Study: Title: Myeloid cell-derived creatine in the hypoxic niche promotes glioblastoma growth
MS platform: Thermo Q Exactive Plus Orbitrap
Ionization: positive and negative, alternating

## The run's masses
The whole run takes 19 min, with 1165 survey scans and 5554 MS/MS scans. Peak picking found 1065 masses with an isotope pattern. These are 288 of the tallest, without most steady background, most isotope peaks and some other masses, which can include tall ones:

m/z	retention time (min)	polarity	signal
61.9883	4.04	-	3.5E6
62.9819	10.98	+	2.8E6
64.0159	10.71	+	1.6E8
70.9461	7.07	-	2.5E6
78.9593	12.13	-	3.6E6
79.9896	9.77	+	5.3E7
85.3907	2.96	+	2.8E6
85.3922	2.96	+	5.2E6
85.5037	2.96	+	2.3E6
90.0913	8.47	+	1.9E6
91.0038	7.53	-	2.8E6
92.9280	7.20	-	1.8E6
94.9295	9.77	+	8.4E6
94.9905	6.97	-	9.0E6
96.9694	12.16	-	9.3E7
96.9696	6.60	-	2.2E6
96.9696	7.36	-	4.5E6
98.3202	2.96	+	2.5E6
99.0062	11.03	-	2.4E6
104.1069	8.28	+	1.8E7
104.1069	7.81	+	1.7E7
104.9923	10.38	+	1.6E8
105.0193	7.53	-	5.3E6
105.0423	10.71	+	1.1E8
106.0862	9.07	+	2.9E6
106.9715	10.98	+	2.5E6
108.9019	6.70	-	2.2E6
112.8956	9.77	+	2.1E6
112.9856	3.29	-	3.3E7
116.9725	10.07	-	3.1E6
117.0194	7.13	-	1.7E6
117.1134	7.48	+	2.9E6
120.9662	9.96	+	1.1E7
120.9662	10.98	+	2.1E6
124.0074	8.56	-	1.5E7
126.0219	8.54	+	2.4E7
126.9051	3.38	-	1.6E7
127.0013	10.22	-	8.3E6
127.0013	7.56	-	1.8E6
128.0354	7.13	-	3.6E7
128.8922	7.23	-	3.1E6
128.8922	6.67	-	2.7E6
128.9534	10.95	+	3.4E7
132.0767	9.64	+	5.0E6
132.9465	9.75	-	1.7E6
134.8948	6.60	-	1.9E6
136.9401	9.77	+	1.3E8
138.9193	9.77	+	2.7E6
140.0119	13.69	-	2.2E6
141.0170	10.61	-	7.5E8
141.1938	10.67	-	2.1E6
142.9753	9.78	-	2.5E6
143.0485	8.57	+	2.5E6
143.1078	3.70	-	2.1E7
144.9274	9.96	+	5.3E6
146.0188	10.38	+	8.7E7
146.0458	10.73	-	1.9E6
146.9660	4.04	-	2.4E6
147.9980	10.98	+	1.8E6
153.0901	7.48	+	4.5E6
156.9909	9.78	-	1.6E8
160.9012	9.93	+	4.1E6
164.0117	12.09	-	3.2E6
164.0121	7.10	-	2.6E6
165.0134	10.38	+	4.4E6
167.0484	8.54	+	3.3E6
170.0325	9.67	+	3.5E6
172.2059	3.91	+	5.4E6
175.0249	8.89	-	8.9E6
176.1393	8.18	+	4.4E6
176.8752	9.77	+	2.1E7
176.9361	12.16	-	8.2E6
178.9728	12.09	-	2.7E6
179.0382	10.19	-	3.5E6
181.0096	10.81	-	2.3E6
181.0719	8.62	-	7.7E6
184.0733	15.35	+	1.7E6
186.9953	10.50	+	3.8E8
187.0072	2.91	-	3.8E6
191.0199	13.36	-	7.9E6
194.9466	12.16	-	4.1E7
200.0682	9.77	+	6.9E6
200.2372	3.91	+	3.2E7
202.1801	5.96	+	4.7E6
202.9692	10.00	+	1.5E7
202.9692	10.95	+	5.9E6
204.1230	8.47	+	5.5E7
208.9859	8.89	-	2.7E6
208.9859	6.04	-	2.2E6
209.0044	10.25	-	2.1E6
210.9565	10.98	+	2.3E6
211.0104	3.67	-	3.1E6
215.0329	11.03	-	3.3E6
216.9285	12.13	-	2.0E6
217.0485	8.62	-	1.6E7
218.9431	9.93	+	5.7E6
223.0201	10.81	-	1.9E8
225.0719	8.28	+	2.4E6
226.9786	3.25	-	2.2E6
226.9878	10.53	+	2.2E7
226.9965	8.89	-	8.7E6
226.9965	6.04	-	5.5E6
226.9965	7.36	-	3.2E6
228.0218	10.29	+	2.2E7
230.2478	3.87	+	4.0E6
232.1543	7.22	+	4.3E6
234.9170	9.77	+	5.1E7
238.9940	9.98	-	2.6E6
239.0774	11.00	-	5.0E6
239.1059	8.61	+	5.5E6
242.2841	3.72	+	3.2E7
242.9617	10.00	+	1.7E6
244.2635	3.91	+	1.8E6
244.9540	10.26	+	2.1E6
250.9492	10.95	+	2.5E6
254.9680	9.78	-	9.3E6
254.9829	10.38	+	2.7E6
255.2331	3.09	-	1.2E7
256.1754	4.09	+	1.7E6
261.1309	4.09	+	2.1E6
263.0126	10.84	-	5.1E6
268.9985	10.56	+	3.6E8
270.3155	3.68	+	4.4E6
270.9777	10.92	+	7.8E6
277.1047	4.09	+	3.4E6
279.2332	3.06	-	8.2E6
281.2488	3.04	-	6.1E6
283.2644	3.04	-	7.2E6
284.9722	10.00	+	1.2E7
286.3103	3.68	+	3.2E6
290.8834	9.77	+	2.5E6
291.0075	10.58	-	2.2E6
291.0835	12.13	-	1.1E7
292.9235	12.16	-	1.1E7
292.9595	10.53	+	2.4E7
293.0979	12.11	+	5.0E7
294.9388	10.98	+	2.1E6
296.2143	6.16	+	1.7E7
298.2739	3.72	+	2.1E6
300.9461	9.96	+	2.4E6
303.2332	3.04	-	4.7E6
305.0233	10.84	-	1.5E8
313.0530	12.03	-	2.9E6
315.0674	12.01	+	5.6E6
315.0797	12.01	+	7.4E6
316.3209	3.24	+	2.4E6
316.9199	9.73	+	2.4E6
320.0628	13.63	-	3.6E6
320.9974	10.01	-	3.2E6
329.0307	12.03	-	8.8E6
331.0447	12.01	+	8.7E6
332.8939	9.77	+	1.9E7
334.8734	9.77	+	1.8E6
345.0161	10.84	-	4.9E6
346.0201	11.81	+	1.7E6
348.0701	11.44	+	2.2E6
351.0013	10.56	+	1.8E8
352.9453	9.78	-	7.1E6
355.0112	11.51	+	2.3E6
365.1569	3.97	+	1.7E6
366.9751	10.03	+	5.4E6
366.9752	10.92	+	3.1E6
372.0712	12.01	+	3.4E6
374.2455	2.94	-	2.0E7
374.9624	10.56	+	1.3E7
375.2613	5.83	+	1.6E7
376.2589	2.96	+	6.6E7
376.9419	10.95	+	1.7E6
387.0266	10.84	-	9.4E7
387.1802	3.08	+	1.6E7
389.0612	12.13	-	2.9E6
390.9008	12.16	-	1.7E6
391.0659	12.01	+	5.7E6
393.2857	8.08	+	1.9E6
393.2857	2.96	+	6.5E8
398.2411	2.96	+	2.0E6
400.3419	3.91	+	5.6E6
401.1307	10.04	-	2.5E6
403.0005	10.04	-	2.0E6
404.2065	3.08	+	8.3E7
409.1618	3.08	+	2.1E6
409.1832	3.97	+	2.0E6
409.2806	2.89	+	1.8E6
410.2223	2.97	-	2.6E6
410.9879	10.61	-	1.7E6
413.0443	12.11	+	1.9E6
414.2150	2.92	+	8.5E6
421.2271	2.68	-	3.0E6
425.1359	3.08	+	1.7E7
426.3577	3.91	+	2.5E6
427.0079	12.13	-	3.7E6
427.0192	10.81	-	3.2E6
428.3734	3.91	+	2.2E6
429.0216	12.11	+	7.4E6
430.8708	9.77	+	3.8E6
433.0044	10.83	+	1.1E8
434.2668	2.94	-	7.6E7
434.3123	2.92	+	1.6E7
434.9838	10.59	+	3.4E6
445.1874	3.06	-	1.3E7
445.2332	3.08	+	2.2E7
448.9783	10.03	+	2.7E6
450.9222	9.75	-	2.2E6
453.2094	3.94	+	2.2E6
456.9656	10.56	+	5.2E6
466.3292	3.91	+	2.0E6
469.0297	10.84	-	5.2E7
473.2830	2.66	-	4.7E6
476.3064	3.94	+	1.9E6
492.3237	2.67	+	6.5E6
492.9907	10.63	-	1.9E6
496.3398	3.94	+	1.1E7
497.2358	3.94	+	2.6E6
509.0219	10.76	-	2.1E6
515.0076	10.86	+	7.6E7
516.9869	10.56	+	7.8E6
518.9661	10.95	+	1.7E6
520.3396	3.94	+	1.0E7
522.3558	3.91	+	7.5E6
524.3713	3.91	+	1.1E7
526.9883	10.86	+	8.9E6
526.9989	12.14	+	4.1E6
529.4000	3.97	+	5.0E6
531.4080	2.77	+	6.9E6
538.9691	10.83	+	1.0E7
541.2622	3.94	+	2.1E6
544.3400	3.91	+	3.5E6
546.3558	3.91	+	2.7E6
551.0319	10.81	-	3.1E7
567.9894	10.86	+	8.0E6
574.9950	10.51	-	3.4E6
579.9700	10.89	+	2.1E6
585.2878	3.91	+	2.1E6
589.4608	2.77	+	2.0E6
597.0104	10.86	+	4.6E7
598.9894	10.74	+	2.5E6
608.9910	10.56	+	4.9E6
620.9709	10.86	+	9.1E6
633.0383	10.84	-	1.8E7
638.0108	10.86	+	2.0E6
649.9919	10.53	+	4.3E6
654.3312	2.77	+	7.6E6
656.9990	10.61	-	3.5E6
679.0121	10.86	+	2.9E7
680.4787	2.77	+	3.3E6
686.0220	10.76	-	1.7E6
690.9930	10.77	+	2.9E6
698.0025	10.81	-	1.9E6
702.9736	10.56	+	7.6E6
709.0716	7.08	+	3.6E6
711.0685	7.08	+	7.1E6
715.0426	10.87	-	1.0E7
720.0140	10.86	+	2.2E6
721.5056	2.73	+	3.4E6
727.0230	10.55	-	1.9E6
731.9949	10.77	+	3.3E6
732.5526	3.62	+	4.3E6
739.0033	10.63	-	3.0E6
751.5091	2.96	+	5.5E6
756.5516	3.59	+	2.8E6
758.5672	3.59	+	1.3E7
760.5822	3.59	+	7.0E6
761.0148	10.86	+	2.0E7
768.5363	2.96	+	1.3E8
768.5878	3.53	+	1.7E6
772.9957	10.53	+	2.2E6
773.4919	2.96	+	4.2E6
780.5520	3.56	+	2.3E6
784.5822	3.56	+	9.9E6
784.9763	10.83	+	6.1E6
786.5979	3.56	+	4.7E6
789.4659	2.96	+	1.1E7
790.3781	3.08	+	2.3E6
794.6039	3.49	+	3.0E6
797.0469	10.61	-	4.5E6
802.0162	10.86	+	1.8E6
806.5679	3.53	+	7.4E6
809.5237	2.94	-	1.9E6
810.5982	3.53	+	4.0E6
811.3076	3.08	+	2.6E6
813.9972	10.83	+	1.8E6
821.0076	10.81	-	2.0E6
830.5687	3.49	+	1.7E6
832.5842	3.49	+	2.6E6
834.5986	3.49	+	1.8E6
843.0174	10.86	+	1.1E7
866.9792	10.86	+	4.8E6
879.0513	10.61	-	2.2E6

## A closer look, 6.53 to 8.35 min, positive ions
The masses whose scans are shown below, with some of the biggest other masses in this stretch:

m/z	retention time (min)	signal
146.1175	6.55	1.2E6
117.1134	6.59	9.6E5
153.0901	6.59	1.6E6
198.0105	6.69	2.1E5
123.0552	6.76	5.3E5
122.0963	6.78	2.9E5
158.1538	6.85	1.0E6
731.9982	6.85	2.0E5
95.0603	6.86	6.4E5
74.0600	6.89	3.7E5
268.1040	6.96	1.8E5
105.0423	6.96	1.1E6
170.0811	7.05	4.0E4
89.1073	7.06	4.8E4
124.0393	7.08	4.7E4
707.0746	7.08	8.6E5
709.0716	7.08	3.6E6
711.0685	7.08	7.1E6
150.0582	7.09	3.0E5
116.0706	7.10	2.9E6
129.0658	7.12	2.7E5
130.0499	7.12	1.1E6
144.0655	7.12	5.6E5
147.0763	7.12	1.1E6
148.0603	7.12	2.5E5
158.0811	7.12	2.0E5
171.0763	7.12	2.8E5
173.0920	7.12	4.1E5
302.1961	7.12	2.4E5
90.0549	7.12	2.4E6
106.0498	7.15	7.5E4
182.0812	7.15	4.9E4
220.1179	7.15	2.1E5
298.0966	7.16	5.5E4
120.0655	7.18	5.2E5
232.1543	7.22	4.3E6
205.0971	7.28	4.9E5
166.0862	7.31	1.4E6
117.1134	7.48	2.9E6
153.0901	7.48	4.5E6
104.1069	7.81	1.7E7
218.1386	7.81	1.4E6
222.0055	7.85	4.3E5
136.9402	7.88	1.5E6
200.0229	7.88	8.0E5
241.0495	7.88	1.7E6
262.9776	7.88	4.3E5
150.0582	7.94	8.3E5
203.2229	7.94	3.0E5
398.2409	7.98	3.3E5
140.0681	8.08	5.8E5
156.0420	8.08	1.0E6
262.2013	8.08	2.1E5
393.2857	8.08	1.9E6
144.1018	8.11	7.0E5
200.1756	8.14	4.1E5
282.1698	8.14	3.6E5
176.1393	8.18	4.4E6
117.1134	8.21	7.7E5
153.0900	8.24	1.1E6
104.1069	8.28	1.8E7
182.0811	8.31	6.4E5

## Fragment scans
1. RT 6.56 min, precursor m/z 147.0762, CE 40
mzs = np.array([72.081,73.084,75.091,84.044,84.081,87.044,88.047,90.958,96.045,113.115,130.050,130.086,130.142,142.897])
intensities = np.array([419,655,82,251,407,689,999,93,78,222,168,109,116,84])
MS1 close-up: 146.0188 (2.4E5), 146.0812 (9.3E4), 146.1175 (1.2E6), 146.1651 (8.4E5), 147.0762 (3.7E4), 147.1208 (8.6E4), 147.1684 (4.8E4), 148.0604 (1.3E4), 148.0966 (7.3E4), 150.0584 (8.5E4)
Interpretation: Ion formula C5H11N2O3+; adduct and structure open. A better scan would help confirm this. Some main peaks are unassigned, so the spectrum may be mixed. The spectrum may be mixed.

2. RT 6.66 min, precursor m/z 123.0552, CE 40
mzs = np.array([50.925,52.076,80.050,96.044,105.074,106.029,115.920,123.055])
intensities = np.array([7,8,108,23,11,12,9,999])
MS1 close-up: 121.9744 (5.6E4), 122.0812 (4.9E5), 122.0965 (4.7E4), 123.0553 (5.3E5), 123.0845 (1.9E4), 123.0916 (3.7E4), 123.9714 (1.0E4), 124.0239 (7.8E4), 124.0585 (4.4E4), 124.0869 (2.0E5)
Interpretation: [M+H]+ of C6H6N2O, probably Nicotinamide, NC(=O)c1cccnc1. Class: Pyridines and derivatives.
Chance of each structure for C6H6N2O [M+H]+: Nicotinamide, NC(=O)c1cccnc1, p=0.85; not listed, p=0.15
Peak assignments: 123.055 = C6H7N2O+ precursor; 106.029 = C6H4NO+ (loss of NH3); 96.044 = C5H6NO+ (loss of HCN); 80.050 = C5H6N+ (loss of HNCO)

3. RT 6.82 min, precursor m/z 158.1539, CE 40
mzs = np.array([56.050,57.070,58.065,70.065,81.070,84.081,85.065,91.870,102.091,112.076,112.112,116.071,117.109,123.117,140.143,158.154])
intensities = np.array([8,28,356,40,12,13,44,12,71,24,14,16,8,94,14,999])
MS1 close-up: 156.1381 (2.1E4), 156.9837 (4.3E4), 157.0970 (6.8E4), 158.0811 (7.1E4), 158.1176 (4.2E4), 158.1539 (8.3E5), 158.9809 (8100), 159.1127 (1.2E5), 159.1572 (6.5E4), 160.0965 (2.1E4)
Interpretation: [M+H]+ of C9H19NO; best candidate, uncertain: 2,2,6,6-Tetramethyl-4-piperidinol, CC1(C)CC(O)CC(C)(C)N1.
Chance of each structure for C9H19NO [M+H]+: 2,2,6,6-Tetramethyl-4-piperidinol, CC1(C)CC(O)CC(C)(C)N1, p=0.59; not listed, p=0.41
Peak assignments: 158.154 = C9H20NO+ precursor; 123.117 = C9H15+ (loss of H2O + NH3); 102.091 = C5H12NO+ (loss of C4H8); 85.065 = C5H9O+ (loss of C4H11N); 70.065 = C4H8N+ (loss of C5H12O); 58.065 = C3H8N+; 57.070 = C4H9+

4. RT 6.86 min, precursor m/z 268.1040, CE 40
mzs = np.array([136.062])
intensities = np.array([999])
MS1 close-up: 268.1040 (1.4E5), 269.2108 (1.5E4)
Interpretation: Ion formula C10H14N5O4+; adduct and structure open.
Chance of each structure for C10H13N5O4 [M+H]+: 2-(hydroxymethyl)-5-(2-imino-1H-purin-9-yl)oxolane-3,4-diol, N=c1nc2c(c[nH]1)ncn2C1OC(CO)C(O)C1O, p=0.12; Adenosine, Nc1ncnc2c1ncn2C1OC(CO)C(O)C1O, p=0.09; 2-(6-aminopurin-9-yl)oxane-3,4,5-triol, Nc1ncnc2c1ncn2C1OCC(O)C(O)C1O, p=0.05; Nc1nncc2c1ncn2C1OC(CO)C(O)C1O, p=0.05; not listed, p=0.69
Peak assignments: 136.062 = C5H6N5+

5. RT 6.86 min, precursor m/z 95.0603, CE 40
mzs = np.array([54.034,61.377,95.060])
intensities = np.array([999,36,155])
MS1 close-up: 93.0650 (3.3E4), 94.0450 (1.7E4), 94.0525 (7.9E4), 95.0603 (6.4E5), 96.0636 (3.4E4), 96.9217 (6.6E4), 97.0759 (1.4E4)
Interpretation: Ion formula C5H7N2+; adduct and structure open. A better scan would help confirm this.
Peak assignments: 95.060 = C5H7N2+ precursor; 54.034 = C3H4N+ (loss of C2H3N)

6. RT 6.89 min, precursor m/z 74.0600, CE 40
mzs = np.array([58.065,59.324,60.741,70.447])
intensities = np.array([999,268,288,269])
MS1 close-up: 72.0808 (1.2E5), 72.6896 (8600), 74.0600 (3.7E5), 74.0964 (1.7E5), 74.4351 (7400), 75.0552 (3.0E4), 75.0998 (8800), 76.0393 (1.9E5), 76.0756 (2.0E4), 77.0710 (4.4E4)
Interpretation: Ion formula C3H8NO+; adduct and structure open. A better scan would help confirm this.

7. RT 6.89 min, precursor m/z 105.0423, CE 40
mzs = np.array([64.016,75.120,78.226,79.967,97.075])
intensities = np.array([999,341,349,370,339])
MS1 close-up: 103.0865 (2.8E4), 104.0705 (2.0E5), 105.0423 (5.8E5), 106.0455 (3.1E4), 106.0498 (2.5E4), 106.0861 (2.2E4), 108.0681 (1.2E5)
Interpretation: Ion formula probably C4H6N2Na+. Some main peaks are unassigned, so the spectrum may be mixed.

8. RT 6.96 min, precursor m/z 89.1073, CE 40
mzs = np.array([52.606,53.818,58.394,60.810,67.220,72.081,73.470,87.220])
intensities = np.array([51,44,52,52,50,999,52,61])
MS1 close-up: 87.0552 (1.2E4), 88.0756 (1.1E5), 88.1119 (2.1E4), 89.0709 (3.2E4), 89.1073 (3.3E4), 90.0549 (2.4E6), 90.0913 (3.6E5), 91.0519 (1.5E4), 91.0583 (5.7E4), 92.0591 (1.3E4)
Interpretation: [M+H]+ of C4H12N2; best candidate, uncertain: Putrescine, NCCCCN. A better scan would help confirm this.
Chance of each structure for C4H12N2 [M+H]+: Putrescine, NCCCCN, p=0.56; not listed, p=0.44
Peak assignments: 72.081 = C4H10N+ (loss of NH3)

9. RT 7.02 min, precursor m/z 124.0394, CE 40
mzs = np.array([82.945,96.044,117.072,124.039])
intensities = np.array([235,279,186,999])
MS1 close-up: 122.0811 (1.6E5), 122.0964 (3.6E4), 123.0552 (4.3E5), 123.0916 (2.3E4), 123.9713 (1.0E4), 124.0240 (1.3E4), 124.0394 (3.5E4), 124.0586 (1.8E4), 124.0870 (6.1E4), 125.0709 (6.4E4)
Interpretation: C6H6NO2+; most likely C6H5NO2 as [M+H]+. No structure assigned. The spectrum may be mixed.

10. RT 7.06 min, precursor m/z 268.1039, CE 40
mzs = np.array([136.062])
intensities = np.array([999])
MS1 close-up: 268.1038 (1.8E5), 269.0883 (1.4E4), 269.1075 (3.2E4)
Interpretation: C10H14N5O4+; most likely C10H13N5O4 as [M+H]+. No structure assigned. A better scan would help confirm this.
Chance of each structure for C10H13N5O4 [M+H]+: Adenosine, Nc1ncnc2c1ncn2C1OC(CO)C(O)C1O, p=0.32; 2-(hydroxymethyl)-5-(2-imino-1H-purin-9-yl)oxolane-3,4-diol, N=c1nc2c(c[nH]1)ncn2C1OC(CO)C(O)C1O, p=0.03; not listed, p=0.65
Peak assignments: 136.062 = C5H6N5+

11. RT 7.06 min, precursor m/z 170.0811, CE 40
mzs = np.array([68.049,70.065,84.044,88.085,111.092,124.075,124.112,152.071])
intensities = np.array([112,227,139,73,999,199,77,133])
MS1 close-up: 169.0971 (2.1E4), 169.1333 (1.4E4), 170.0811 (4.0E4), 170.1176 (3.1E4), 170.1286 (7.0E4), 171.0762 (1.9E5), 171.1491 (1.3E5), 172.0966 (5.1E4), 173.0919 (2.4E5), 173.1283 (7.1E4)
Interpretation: C8H12NO3+; most likely C8H11NO3 as [M+H]+. No structure assigned. Some main peaks are unassigned, so the spectrum may be mixed. The spectrum may be mixed.

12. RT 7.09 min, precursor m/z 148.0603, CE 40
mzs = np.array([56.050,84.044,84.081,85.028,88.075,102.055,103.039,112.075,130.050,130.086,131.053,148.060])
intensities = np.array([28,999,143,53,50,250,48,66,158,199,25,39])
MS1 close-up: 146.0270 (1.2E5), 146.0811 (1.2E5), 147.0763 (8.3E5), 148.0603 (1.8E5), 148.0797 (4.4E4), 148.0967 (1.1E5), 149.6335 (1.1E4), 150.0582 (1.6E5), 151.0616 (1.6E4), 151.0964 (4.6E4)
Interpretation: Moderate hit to glutamic acid, NC(CCC(=O)O)C(=O)O; C5H9NO4 as [M+H]+. The formula is firmer than the structure.
Peak assignments: 148.060 = C5H10NO4+ precursor; 130.050 = C5H8NO3+ (loss of H2O); 102.055 = C4H8NO2+ (loss of CH2O2); 85.028 = C4H5O2+ (loss of CH5NO2); 84.044 = C4H6NO+ (loss of CH2O2 + H2O); 56.050 = C3H6N+ (loss of C2H4O4)

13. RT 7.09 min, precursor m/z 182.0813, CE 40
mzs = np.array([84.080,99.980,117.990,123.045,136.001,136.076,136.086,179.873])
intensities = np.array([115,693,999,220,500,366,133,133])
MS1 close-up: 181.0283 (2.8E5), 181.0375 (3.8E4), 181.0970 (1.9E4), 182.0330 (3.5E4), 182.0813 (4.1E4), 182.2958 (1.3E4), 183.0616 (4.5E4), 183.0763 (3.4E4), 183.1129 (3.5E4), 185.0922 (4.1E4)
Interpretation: Ion formula probably C9H12NO3+. Some main peaks are unassigned, so the spectrum may be mixed. The spectrum may be mixed.

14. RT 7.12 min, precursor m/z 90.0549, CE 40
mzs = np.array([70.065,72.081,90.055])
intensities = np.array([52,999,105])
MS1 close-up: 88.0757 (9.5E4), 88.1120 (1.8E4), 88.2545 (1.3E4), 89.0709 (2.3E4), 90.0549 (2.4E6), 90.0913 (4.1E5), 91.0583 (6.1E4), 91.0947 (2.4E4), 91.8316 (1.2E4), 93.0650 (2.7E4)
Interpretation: Ion formula C3H8NO2+; adduct and structure open. Some main peaks are unassigned, so the spectrum may be mixed.

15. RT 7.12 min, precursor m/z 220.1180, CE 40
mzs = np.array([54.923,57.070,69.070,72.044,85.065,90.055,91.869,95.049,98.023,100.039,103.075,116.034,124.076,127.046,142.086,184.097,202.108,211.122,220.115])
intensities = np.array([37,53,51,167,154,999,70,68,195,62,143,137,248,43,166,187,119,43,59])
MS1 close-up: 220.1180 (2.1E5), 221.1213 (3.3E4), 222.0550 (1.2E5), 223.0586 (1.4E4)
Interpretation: Neutral formula C9H17NO5 ([M+H]+); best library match pantothenic acid, SMILES CC(C)(CO)C(O)C(=O)NCCC(=O)O.
Peak assignments: 220.115 = C9H18NO5+ precursor; 202.108 = C9H16NO4+ (loss of H2O); 184.097 = C9H14NO3+ (loss of 2 H2O); 142.086 = C7H12NO2+ (loss of C2H6O3); 124.076 = C7H10NO+; 116.034 = C4H6NO3+; 98.023 = C4H4NO2+; 95.049 = C6H7O+; 90.055 = C3H8NO2+; 85.065 = C5H9O+; 72.044 = C3H6NO+

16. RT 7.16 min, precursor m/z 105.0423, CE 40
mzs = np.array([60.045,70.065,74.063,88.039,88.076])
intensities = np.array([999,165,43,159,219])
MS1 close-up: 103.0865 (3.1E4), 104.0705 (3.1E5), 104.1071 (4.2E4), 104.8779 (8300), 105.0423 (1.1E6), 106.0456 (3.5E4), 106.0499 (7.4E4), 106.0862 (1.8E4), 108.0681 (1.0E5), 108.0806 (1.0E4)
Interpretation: Small ions: 88.039 C3H6NO2+, 60.045 C2H6NO+. Formula: undetermined. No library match.

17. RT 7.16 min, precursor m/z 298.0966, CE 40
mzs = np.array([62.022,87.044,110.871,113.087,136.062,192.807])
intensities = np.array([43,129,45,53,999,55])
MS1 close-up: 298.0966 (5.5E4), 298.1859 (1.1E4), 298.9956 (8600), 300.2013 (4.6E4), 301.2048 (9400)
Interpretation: C11H16N5O3S+; most likely C11H15N5O3S as [M+H]+. No structure assigned.
Chance of each structure for C11H15N5O3S [M+H]+: 5'-methylthioadenosine, CSCC1OC(n2cnc3c(N)ncnc32)C(O)C1O, p=0.14; not listed, p=0.86
Peak assignments: 136.062 = C5H6N5+; 87.044 = C4H7O2+

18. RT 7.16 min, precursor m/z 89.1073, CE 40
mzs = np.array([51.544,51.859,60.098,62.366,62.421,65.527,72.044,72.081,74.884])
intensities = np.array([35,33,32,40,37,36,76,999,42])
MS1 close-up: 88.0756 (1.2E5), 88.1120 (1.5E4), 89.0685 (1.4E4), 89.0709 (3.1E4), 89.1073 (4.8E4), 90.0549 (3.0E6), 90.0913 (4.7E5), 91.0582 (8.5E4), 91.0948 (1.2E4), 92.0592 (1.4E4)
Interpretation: C4H13N2+; most likely C4H12N2 as [M+H]+. No structure assigned.
Chance of each structure for C4H12N2 [M+H]+: Putrescine, NCCCCN, p=0.16; 1,1-Dimethylethylenediamine, CN(C)CCN, p=0.06; N-Ethylethylenediamine, CCNCCN, p=0.04; N'-methylpropane-1,3-diamine, CNCCCN, p=0.04; not listed, p=0.70
Peak assignments: 72.081 = C4H10N+ (loss of NH3)

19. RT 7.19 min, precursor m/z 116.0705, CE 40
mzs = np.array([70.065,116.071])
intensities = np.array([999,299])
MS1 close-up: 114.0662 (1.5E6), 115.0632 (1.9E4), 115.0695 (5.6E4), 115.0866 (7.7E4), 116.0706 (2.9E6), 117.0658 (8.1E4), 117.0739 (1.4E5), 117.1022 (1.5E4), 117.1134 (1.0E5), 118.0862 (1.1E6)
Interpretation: C5H10NO2+; most likely C5H9NO2 as [M+H]+. No structure assigned. A better scan would help confirm this.
Peak assignments: 116.071 = C5H10NO2+ precursor; 70.065 = C4H8N+ (loss of CH2O2)

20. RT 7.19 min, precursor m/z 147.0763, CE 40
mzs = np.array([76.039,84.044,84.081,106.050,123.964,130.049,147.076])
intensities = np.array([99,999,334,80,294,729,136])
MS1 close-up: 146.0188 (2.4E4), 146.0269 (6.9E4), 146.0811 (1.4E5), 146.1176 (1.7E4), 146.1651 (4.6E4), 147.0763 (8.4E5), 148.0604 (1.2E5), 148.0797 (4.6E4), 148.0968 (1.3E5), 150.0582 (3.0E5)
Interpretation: [M+H]+ of C5H10N2O3; a weak lead is Glutamine, NC(=O)CCC(N)C(=O)O or something close to it.
Chance of each structure for C5H10N2O3 [M+H]+: Glutamine, NC(=O)CCC(N)C(=O)O, p=0.46; not listed, p=0.54
Peak assignments: 147.076 = C5H11N2O3+ precursor; 130.049 = C5H8NO3+ (loss of NH3); 106.050 = C3H8NO3+ (loss of C2H3N); 84.044 = C4H6NO+ (loss of CH5NO2); 76.039 = C2H6NO2+ (loss of C3H5NO)

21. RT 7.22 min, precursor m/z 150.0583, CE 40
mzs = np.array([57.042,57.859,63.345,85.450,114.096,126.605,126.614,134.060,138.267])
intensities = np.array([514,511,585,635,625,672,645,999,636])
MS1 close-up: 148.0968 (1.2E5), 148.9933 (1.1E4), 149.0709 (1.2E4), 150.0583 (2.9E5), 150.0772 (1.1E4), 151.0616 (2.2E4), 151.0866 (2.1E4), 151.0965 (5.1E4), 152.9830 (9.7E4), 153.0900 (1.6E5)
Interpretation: Ion formula probably C5H12NO2S+. Some main peaks are unassigned, so the spectrum may be mixed.

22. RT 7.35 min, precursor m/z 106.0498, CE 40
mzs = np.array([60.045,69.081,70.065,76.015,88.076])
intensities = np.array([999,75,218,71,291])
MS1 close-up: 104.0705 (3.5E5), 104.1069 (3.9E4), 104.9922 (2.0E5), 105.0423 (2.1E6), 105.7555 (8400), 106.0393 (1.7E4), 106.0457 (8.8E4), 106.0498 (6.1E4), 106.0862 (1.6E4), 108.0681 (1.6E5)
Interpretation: [M+H]+ of C3H7NO3; a weak lead is SERINE, NC(CO)C(=O)O or something close to it. The spectrum may be mixed.
Chance of each structure for C3H7NO3 [M+H]+: SERINE, NC(CO)C(=O)O, p=0.42; not listed, p=0.58
Peak assignments: 60.045 = C2H6NO+ (loss of CH2O2)

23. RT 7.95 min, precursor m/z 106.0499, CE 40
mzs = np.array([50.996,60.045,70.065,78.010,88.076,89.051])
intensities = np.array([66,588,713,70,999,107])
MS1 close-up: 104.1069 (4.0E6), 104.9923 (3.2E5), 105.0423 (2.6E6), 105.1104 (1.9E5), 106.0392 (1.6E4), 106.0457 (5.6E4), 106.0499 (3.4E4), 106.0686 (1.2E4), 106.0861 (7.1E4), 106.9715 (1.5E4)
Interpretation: Ion formula C3H8NO3+; adduct and structure open. A better scan would help confirm this. The spectrum may be mixed.

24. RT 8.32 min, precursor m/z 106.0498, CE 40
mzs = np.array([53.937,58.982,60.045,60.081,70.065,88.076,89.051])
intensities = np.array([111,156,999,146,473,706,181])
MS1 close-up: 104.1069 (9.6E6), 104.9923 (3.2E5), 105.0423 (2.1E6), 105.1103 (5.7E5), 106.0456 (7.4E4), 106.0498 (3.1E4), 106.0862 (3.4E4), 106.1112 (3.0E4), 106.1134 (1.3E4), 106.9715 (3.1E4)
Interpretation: Ion formula C3H8NO3+; adduct and structure open. A better scan would help confirm this. The spectrum may be mixed.

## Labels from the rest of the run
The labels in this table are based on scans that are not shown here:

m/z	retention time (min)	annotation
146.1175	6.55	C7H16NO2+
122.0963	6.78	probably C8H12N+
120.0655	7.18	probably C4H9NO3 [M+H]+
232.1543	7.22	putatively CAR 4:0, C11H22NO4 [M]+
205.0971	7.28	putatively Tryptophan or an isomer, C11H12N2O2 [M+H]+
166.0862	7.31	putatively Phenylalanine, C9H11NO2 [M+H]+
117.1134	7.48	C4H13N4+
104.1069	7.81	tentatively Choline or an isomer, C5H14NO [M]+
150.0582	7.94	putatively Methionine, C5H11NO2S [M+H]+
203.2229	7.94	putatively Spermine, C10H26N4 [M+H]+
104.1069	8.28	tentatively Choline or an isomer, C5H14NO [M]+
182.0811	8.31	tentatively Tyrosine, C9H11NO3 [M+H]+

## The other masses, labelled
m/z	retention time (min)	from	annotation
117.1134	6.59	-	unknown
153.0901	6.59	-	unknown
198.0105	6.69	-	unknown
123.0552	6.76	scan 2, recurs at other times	likely Nicotinamide, C6H6N2O [M+H]+ (perhaps background, or a peak's tail)
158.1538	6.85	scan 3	tentatively 2,2,6,6-Tetramethyl-4-piperidinol, C9H19NO [M+H]+, usually a lab contaminant
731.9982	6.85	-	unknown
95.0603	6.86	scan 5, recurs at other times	probably C5H7N2+ (perhaps background, or a peak's tail)
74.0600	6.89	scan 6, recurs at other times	probably C3H8NO+ (perhaps background, or a peak's tail)
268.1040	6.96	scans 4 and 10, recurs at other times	probably C10H13N5O4 [M+H]+ (perhaps background, or a peak's tail)
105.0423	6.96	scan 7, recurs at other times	tentatively C4H6N2Na+ (the spectrum may be mixed) (perhaps background, or a peak's tail)
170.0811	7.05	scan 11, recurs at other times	probably C8H11NO3 [M+H]+ (the spectrum may be mixed) (perhaps background, or a peak's tail)
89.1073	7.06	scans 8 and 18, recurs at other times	tentatively Putrescine, C4H12N2 [M+H]+ (perhaps background, or a peak's tail)
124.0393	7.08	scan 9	probably C6H5NO2 [M+H]+ (the spectrum may be mixed)
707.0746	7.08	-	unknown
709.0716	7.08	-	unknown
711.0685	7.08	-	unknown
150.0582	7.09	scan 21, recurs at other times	tentatively C5H12NO2S+ (the spectrum may be mixed) (perhaps background, or a peak's tail)
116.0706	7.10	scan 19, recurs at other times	probably C5H9NO2 [M+H]+ (perhaps background, or a peak's tail)
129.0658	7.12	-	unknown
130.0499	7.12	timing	probably [M+H-NH3]+ of the molecule that gives 147.0763 (tentatively Glutamine or an isomer)
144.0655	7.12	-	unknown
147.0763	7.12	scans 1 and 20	tentatively Glutamine or an isomer, C5H10N2O3 [M+H]+
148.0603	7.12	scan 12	tentatively glutamic acid or an isomer, C5H9NO4 [M+H]+
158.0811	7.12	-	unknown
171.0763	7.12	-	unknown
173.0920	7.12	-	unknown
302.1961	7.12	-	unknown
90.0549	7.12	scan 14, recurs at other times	probably C3H8NO2+ (the spectrum may be mixed) (perhaps background, or a peak's tail)
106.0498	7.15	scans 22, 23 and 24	tentatively SERINE or an isomer, C3H7NO3 [M+H]+ (the spectrum may be mixed)
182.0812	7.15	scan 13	tentatively C9H12NO3+ (the spectrum may be mixed)
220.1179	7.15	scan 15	putatively pantothenic acid, C9H17NO5 [M+H]+
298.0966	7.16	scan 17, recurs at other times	probably C11H15N5O3S [M+H]+ (perhaps background, or a peak's tail)
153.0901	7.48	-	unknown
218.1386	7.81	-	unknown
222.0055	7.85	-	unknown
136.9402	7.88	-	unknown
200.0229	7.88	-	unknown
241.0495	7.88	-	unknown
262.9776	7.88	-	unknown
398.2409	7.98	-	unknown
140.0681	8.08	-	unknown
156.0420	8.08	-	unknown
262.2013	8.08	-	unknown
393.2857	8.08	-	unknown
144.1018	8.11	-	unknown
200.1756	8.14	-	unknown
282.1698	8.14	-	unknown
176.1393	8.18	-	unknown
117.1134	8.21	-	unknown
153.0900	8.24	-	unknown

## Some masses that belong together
- At 7.12 min, 2 masses probably come from one molecule, tentatively Glutamine or an isomer (C5H10N2O3): 147.0763 [M+H]+ and 130.0499 [M+H-NH3]+.